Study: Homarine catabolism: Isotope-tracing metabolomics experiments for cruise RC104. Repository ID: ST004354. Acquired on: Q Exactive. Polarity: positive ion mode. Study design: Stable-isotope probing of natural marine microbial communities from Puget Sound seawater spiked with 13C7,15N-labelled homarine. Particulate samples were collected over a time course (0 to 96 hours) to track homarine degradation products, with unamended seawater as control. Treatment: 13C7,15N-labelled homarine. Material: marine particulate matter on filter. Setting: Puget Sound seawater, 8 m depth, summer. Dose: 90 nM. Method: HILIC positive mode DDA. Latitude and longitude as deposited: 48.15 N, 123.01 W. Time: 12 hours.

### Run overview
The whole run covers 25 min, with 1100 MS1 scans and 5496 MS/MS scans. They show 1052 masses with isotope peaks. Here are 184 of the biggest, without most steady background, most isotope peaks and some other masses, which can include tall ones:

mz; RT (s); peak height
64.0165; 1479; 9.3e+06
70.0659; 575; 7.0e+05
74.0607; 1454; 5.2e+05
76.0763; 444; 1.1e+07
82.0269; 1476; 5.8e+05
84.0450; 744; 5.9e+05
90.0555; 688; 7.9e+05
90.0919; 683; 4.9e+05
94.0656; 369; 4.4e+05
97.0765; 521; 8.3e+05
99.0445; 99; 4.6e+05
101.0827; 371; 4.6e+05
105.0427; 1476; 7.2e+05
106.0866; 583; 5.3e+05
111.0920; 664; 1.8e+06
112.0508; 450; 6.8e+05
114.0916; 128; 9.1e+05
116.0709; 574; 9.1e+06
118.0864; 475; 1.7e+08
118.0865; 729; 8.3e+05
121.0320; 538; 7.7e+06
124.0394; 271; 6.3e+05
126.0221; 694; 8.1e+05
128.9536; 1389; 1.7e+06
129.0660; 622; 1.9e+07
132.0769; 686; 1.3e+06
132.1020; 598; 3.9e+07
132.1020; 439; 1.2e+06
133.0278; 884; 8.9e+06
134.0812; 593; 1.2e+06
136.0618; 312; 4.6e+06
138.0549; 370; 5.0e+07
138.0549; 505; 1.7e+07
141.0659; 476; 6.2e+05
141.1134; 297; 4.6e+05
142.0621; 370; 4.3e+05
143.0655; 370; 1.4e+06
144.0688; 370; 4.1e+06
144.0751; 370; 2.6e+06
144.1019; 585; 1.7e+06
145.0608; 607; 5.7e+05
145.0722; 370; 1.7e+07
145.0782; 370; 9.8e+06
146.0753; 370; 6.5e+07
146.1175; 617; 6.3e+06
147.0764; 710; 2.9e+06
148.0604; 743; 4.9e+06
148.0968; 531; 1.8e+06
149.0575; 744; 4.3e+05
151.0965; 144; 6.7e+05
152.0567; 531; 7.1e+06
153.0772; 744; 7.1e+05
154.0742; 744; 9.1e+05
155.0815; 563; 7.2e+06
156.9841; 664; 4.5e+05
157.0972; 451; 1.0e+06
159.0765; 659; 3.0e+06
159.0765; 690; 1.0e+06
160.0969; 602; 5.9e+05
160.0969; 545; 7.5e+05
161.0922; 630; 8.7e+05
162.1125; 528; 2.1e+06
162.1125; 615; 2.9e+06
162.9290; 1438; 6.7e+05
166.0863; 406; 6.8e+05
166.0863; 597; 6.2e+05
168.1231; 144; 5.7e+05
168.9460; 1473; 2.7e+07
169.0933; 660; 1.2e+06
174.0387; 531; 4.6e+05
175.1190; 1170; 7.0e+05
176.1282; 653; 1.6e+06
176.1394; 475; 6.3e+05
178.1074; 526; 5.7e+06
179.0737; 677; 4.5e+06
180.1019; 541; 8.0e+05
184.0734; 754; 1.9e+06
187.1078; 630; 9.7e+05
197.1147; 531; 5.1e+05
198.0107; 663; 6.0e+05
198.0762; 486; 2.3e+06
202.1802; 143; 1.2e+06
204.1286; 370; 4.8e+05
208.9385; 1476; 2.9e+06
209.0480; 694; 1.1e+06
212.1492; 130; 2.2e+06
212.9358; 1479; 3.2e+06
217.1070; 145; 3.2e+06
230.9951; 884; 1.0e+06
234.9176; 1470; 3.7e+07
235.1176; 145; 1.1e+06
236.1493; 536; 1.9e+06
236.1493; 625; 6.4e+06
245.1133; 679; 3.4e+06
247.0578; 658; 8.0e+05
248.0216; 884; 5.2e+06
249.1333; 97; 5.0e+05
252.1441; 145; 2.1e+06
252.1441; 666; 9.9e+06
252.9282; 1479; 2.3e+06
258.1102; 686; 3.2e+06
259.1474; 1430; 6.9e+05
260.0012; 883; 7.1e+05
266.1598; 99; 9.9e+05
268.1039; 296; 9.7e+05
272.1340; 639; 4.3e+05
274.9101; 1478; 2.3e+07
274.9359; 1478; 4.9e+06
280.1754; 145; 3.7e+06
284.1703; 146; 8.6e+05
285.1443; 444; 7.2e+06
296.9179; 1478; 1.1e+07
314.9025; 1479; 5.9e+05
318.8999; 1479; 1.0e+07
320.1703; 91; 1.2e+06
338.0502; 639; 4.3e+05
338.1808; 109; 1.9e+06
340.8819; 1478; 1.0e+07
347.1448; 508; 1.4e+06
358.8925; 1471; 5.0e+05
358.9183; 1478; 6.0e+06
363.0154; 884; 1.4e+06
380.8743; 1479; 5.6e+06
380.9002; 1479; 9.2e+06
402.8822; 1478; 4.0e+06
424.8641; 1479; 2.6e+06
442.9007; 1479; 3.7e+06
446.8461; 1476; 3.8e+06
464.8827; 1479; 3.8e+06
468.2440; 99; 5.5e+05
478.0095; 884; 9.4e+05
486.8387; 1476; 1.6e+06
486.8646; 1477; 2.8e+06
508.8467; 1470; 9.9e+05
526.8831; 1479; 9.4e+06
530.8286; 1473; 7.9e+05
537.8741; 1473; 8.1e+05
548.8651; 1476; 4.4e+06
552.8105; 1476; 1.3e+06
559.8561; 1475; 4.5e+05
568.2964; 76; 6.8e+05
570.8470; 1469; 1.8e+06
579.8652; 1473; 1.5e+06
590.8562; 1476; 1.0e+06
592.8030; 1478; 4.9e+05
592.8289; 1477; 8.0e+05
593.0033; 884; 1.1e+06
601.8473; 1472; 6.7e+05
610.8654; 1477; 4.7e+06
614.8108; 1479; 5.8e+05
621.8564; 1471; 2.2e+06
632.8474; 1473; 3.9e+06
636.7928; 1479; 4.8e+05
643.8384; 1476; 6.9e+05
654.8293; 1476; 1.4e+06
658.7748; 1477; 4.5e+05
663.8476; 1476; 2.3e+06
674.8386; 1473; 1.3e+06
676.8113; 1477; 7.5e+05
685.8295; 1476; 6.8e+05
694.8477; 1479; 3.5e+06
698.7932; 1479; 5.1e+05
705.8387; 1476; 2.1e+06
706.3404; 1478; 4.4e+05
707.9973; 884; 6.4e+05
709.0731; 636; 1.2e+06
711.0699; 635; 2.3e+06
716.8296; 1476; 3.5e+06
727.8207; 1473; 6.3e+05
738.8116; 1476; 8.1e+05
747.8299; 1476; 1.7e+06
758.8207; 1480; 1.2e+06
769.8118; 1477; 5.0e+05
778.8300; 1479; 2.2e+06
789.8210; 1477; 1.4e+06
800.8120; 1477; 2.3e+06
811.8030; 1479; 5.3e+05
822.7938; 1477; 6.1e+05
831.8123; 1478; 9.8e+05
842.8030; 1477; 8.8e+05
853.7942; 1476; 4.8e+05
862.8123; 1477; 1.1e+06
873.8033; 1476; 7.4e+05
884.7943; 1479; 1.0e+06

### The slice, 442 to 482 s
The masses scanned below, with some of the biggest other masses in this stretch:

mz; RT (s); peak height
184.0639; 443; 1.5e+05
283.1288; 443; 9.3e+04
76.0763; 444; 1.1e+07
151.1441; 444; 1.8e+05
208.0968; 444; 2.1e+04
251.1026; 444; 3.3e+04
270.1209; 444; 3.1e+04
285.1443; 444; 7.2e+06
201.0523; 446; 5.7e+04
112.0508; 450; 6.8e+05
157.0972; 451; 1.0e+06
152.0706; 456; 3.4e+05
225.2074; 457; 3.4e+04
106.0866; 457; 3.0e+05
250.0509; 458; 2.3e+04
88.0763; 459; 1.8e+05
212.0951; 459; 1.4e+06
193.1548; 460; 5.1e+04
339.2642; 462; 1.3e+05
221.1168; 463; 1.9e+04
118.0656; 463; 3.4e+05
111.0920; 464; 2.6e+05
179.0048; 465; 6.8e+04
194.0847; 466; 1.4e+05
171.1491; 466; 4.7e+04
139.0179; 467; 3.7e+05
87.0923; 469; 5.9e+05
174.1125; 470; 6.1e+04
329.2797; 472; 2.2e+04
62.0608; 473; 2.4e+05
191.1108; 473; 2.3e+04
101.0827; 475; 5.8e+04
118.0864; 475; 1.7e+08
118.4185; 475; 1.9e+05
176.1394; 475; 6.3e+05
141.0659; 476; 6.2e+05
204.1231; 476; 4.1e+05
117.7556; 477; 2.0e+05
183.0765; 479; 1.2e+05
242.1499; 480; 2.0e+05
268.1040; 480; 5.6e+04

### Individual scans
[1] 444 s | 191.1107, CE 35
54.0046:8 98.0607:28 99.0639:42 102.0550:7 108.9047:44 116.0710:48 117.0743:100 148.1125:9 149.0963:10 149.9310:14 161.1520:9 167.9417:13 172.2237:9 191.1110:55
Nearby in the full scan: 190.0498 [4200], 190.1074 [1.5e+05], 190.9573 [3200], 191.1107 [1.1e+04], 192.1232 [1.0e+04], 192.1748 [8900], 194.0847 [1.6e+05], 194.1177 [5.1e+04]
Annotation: Composition C8H16NO4+; not identified further. What was isolated is the M+1 isotope of that ion.

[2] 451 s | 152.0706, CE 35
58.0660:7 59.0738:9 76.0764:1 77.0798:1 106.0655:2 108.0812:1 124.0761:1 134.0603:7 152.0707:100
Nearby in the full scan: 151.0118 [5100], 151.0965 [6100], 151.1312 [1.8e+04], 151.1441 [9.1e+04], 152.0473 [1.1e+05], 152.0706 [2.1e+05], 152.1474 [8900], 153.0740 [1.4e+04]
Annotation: C8H10NO2+; most likely C8H9NO2 as [M+H]+. No structure assigned.

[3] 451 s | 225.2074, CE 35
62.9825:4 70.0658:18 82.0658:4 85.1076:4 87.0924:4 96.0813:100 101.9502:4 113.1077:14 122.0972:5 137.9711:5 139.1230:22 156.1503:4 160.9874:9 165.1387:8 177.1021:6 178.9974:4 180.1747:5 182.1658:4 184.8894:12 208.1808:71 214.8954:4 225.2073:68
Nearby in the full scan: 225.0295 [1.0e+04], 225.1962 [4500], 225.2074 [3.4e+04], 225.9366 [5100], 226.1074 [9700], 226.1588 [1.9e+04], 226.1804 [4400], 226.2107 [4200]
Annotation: C12H25N4+; most likely C12H24N4 as [M+H]+. No structure assigned. Confidence 0.90.
Structure candidates for C12H24N4 [M+H]+, most likely first:
  CC1CC2NC(C)NC3NC(C)CC(N1)C23, p=0.14
  5,12-dimethyl-1,4,8,11-tetrazacyclotetradeca-4,11-diene, CC1=NCCNCCC(C)=NCCNCC1, p=0.10
  CC1CC2NC(C)CC3NC(C)CC(N1)N32, p=0.04
  not listed, p=0.72
Peaks:
  225.2073: C12H25N4+ (precursor)
  208.1808: C12H22N3+ (NH3 lost)
  165.1387: C10H17N2+ (C2H8N2 lost)
  139.1230: C8H15N2+ (C4H10N2 lost)
  122.0972: C8H12N+ (C4H13N3 lost)
  113.1077: C6H13N2+ (C6H12N2 lost)
  96.0813: C6H10N+ (C6H15N3 lost)
  87.0924: C4H11N2+ (C8H14N2 lost)
  82.0658: C5H8N+ (C7H17N3 lost)
  70.0658: C4H8N+ (C8H17N3 lost)

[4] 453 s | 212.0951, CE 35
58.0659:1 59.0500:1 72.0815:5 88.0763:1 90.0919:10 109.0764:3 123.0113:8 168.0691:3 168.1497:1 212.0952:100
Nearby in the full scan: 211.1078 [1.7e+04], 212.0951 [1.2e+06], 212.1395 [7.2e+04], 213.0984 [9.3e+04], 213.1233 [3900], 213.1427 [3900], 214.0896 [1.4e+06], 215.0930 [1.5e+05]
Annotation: Composition C7H18NO4S+; not identified further. Confidence 1.00.
Peaks:
  212.0952: C7H18NO4S+ (precursor)
  168.0691: C5H14NO3S+ (C2H4O lost)
  123.0113: C3H7O3S+ (C4H11NO lost)
  90.0919: C4H12NO+ (C3H6O3S lost)
  88.0763: C4H10NO+ (C3H8O3S lost)
  72.0815: C4H10N+ (C3H8O4S lost)
  59.0500: C3H7O+ (C4H11NO3S lost)
  58.0659: C3H8N+ (C4H10O4S lost)

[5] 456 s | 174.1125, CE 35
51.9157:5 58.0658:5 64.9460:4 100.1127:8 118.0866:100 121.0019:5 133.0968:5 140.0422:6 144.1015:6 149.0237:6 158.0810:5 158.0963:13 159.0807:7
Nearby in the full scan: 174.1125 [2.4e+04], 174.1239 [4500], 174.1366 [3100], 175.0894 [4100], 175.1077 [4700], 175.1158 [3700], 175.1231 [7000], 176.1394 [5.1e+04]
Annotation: C8H16NO3+; most likely C8H15NO3 as [M+H]+. No structure assigned. Confidence 0.78.
Peaks:
  158.0810: C7H12NO3+ (CH4 lost)
  144.1015: C7H14NO2+ (CH2O lost)
  118.0866: C5H12NO2+ (C3H4O lost)
  100.1127: C6H14N+ (C2H2O3 lost)
  58.0658: C3H8N+ (C5H8O3 lost)

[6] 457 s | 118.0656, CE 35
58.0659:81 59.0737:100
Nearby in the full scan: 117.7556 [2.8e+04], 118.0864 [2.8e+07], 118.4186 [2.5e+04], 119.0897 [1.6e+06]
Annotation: Composition C8H8N+; not identified further. The spectrum may be mixed.

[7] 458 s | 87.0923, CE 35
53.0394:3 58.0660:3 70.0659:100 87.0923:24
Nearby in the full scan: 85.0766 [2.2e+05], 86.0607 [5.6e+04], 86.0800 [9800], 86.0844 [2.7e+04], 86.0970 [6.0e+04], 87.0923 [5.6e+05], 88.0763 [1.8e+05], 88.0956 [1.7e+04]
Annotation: C4H11N2+; most likely C4H10N2 as [M+H]+. No structure assigned. Confidence 0.85.
Structure candidates for C4H10N2 [M+H]+, most likely first:
  2-methylprop-1-ene-1,1-diamine, CC(C)=C(N)N, p=0.11
  1-imino-2-methylpropan-2-amine, CC(C)(N)C=N, p=0.04
  but-3-ene-1,1-diamine, C=CCC(N)N, p=0.04
  2-(methylideneamino)propan-2-amine, C=NC(C)(C)N, p=0.04
  pyrrolidin-3-amine, NC1CCNC1, p=0.03
  not listed, p=0.74
Peaks:
  87.0923: C4H11N2+ (precursor)
  70.0659: C4H8N+ (NH3 lost)

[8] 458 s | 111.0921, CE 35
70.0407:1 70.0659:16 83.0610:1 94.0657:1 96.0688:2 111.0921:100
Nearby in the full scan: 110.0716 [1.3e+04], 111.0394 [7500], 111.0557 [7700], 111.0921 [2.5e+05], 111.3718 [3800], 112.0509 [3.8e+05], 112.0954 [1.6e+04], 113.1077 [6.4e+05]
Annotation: Best ion formula, uncertain: C6H11N2+. Confidence 0.80.
Peaks:
  111.0921: C6H11N2+ (precursor)
  94.0657: C6H8N+ (NH3 lost)
  83.0610: C4H7N2+ (C2H4 lost)
  70.0659: C4H8N+ (C2H3N lost)

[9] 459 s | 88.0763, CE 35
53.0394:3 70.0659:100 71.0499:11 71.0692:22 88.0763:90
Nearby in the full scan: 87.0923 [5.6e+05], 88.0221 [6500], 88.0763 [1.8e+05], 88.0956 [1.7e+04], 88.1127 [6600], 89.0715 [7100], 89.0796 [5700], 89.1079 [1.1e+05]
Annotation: Mass differences fit NH3 to 71.0499, H2O to 70.0659.

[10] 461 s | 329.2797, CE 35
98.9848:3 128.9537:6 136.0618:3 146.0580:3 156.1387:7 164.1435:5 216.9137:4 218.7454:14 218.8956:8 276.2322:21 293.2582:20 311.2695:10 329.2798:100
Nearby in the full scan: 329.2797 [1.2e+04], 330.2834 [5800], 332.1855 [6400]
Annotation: Mass differences fit H2O to 311.2695. Low-mass fragments fit 156.1387 C9H18NO+.

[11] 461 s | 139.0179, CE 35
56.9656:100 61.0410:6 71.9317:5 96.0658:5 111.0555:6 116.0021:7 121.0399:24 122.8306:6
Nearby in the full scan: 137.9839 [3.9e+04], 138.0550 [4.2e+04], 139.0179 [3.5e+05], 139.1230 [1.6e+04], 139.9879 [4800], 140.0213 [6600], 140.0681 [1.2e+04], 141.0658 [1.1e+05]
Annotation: Probably not a sample metabolite as such: calcium adduct ion, CaC4H7N2O+. This scan alone may not settle the call. Confidence 0.90.

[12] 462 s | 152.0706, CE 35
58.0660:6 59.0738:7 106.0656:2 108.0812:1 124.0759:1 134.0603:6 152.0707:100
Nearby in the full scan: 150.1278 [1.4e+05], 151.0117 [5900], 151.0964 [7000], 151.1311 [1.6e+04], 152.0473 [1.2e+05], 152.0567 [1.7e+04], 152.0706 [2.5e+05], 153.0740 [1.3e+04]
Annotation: C8H10NO2+; most likely C8H9NO2 as [M+H]+. No structure assigned.

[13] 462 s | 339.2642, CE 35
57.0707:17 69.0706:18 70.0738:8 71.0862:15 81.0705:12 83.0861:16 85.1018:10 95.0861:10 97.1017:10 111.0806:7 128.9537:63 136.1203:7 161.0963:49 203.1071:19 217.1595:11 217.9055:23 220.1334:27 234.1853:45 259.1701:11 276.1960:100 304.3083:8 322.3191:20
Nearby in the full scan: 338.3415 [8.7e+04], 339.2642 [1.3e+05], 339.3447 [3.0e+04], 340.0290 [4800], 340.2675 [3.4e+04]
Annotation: Low-mass fragments fit 161.0963 C11H13O+, 111.0806 C7H11O+, 97.1017 C7H13+, 95.0861 C7H11+, 85.1018 C6H13+, 83.0861 C6H11+, 81.0705 C6H9+, 71.0862 C5H11+.

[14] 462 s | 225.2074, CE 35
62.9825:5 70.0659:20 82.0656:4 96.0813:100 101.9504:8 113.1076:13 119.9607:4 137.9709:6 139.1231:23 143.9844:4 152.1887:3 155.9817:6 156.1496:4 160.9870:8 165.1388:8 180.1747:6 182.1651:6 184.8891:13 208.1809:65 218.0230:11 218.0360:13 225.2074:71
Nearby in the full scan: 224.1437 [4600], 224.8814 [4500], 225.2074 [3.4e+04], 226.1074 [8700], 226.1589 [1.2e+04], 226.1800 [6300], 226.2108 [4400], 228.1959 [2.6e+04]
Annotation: C12H25N4+; most likely C12H24N4 as [M+H]+. No structure assigned. Confidence 0.90.
Structure candidates for C12H24N4 [M+H]+, most likely first:
  CC1CC2NC(C)NC3NC(C)CC(N1)C23, p=0.14
  5,12-dimethyl-1,4,8,11-tetrazacyclotetradeca-4,11-diene, CC1=NCCNCCC(C)=NCCNCC1, p=0.10
  CC1CC2NC(C)CC3NC(C)CC(N1)N32, p=0.04
  not listed, p=0.72
Peaks:
  225.2074: C12H25N4+ (precursor)
  208.1809: C12H22N3+ (NH3 lost)
  182.1651: C10H20N3+ (C2H5N lost)
  165.1388: C10H17N2+ (C2H8N2 lost)
  156.1496: C8H18N3+ (C4H7N lost)
  139.1231: C8H15N2+ (C4H10N2 lost)
  113.1076: C6H13N2+ (C6H12N2 lost)
  96.0813: C6H10N+ (C6H15N3 lost)
  82.0656: C5H8N+ (C7H17N3 lost)
  70.0659: C4H8N+ (C8H17N3 lost)

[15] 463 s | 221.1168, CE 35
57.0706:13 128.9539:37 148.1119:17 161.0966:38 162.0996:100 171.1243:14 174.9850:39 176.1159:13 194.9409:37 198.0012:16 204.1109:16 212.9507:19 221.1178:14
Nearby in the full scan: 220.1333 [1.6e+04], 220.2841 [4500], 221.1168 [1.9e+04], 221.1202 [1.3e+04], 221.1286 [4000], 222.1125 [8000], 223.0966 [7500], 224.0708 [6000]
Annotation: Mass differences fit C2H4O2 to 161.0966. Low-mass fragments fit 171.1243 C7H15N4O+.

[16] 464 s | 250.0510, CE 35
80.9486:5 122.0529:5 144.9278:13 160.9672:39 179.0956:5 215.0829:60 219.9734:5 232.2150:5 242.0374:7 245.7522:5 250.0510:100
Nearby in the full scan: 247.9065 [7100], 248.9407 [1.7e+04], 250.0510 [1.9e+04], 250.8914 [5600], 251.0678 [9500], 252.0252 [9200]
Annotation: Composition C7H17KNO4S+; not identified further. This ion alone may not settle the call.

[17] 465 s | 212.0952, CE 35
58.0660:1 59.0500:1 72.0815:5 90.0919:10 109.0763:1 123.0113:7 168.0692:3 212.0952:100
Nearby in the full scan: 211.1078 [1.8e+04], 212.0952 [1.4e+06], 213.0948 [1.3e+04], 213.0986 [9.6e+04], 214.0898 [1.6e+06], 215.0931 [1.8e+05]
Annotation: Composition C7H18NO4S+; not identified further. Confidence 1.00.
Peaks:
  212.0952: C7H18NO4S+ (precursor)
  168.0692: C5H14NO3S+ (C2H4O lost)
  123.0113: C3H7O3S+ (C4H11NO lost)
  90.0919: C4H12NO+ (C3H6O3S lost)
  72.0815: C4H10N+ (C3H8O4S lost)
  59.0500: C3H7O+ (C4H11NO3S lost)
  58.0660: C3H8N+ (C4H10O4S lost)

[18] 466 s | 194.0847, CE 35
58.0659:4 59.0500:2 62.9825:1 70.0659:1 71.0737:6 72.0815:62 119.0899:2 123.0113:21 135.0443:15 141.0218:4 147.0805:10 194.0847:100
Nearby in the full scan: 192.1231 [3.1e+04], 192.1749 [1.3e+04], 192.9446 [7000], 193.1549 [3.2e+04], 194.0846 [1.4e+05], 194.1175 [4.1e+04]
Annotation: Best ion formula, uncertain: C7H16NO3S+. Confidence 0.77.
Peaks:
  194.0847: C7H16NO3S+ (precursor)
  123.0113: C3H7O3S+ (C4H9N lost)
  72.0815: C4H10N+ (C3H6O3S lost)
  58.0659: C3H8N+ (C4H8O3S lost)

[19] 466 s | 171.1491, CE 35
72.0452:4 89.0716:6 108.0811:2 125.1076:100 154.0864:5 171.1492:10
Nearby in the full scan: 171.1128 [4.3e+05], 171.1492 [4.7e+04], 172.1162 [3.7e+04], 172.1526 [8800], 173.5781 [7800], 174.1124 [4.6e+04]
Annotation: Best ion formula, uncertain: C9H19N2O+. The call may need more than this one scan. Confidence 0.74. The spectrum may be mixed.
Peaks:
  171.1492: C9H19N2O+ (precursor)
  125.1076: C7H13N2+ (C2H6O lost)
  89.0716: C3H9N2O+ (C6H10 lost)
  72.0452: C3H6NO+ (C6H13N lost)

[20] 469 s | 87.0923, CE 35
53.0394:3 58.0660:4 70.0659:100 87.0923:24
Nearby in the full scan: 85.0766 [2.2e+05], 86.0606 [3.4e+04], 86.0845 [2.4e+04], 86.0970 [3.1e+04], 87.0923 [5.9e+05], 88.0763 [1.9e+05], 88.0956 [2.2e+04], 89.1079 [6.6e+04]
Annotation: C4H11N2+; most likely C4H10N2 as [M+H]+. No structure assigned. Confidence 0.85.
Structure candidates for C4H10N2 [M+H]+, most likely first:
  2-methylprop-1-ene-1,1-diamine, CC(C)=C(N)N, p=0.11
  1-imino-2-methylpropan-2-amine, CC(C)(N)C=N, p=0.04
  but-3-ene-1,1-diamine, C=CCC(N)N, p=0.04
  2-(methylideneamino)propan-2-amine, C=NC(C)(C)N, p=0.04
  pyrrolidin-3-amine, NC1CCNC1, p=0.03
  not listed, p=0.74
Peaks:
  87.0923: C4H11N2+ (precursor)
  70.0659: C4H8N+ (NH3 lost)

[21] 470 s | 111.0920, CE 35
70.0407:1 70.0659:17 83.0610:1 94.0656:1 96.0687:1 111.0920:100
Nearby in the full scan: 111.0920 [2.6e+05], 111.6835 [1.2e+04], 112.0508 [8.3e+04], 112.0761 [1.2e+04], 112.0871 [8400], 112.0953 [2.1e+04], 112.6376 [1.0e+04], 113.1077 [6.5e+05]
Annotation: Best ion formula, uncertain: C6H11N2+. Confidence 0.80.
Peaks:
  111.0920: C6H11N2+ (precursor)
  94.0656: C6H8N+ (NH3 lost)
  70.0659: C4H8N+ (C2H3N lost)

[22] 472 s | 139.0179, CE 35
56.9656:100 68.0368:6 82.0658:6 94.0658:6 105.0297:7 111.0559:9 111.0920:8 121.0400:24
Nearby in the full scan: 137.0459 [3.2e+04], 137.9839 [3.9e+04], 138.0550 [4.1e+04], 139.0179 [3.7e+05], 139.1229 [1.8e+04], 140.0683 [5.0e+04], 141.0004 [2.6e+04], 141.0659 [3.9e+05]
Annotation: Probably not a sample metabolite as such: calcium adduct ion, CaC4H7N2O+. This scan alone may not settle the call. Confidence 0.90.

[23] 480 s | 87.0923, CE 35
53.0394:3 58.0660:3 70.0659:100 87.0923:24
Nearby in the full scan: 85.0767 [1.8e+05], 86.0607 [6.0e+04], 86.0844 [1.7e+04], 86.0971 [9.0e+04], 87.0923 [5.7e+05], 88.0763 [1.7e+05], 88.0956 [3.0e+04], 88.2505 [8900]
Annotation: C4H11N2+; most likely C4H10N2 as [M+H]+. No structure assigned. Confidence 0.85.
Structure candidates for C4H10N2 [M+H]+, most likely first:
  2-methylprop-1-ene-1,1-diamine, CC(C)=C(N)N, p=0.11
  1-imino-2-methylpropan-2-amine, CC(C)(N)C=N, p=0.04
  but-3-ene-1,1-diamine, C=CCC(N)N, p=0.04
  2-(methylideneamino)propan-2-amine, C=NC(C)(C)N, p=0.04
  pyrrolidin-3-amine, NC1CCNC1, p=0.03
  not listed, p=0.74
Peaks:
  87.0923: C4H11N2+ (precursor)
  70.0659: C4H8N+ (NH3 lost)

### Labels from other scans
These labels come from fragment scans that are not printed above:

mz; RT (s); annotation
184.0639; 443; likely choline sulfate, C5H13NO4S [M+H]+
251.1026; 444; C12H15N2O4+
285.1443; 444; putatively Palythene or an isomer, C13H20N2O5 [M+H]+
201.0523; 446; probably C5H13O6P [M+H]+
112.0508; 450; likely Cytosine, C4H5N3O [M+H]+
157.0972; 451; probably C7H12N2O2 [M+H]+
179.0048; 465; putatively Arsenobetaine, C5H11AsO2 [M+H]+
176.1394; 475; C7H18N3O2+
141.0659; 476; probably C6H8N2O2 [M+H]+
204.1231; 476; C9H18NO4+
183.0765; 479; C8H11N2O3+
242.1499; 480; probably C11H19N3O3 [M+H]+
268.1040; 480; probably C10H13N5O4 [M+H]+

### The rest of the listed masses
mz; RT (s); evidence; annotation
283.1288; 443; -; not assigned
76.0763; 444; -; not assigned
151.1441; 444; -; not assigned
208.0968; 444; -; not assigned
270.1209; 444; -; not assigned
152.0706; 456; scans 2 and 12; probably C8H9NO2 [M+H]+
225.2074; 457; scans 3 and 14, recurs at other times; probably C12H24N4 [M+H]+ (perhaps background, or a peak's tail)
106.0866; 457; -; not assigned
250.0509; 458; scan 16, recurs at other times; probably C7H17KNO4S+ (perhaps background, or a peak's tail)
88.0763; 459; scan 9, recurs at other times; not assigned (perhaps background, or a peak's tail)
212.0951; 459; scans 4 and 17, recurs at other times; C7H18NO4S+ (perhaps background, or a peak's tail)
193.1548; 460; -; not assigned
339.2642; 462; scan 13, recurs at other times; not assigned (perhaps background, or a peak's tail)
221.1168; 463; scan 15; not assigned
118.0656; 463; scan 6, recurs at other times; probably C8H8N+ (the spectrum may be mixed) (perhaps background, or a peak's tail)
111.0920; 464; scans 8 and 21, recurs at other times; tentatively C6H11N2+ (perhaps background, or a peak's tail)
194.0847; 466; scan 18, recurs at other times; tentatively C7H16NO3S+ (perhaps background, or a peak's tail)
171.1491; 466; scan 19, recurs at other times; tentatively C9H19N2O+ (the spectrum may be mixed) (perhaps background, or a peak's tail)
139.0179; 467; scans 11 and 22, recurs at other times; probably a calcium adduct ion (perhaps background, or a peak's tail)
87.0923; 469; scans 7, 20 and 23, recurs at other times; probably C4H10N2 [M+H]+ (perhaps background, or a peak's tail)
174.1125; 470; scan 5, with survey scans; probably an isotope peak of 172.1162, and not the ion that its scan alone suggests
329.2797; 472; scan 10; not assigned
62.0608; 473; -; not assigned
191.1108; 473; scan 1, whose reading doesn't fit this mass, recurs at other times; not assigned (perhaps background, or a peak's tail)
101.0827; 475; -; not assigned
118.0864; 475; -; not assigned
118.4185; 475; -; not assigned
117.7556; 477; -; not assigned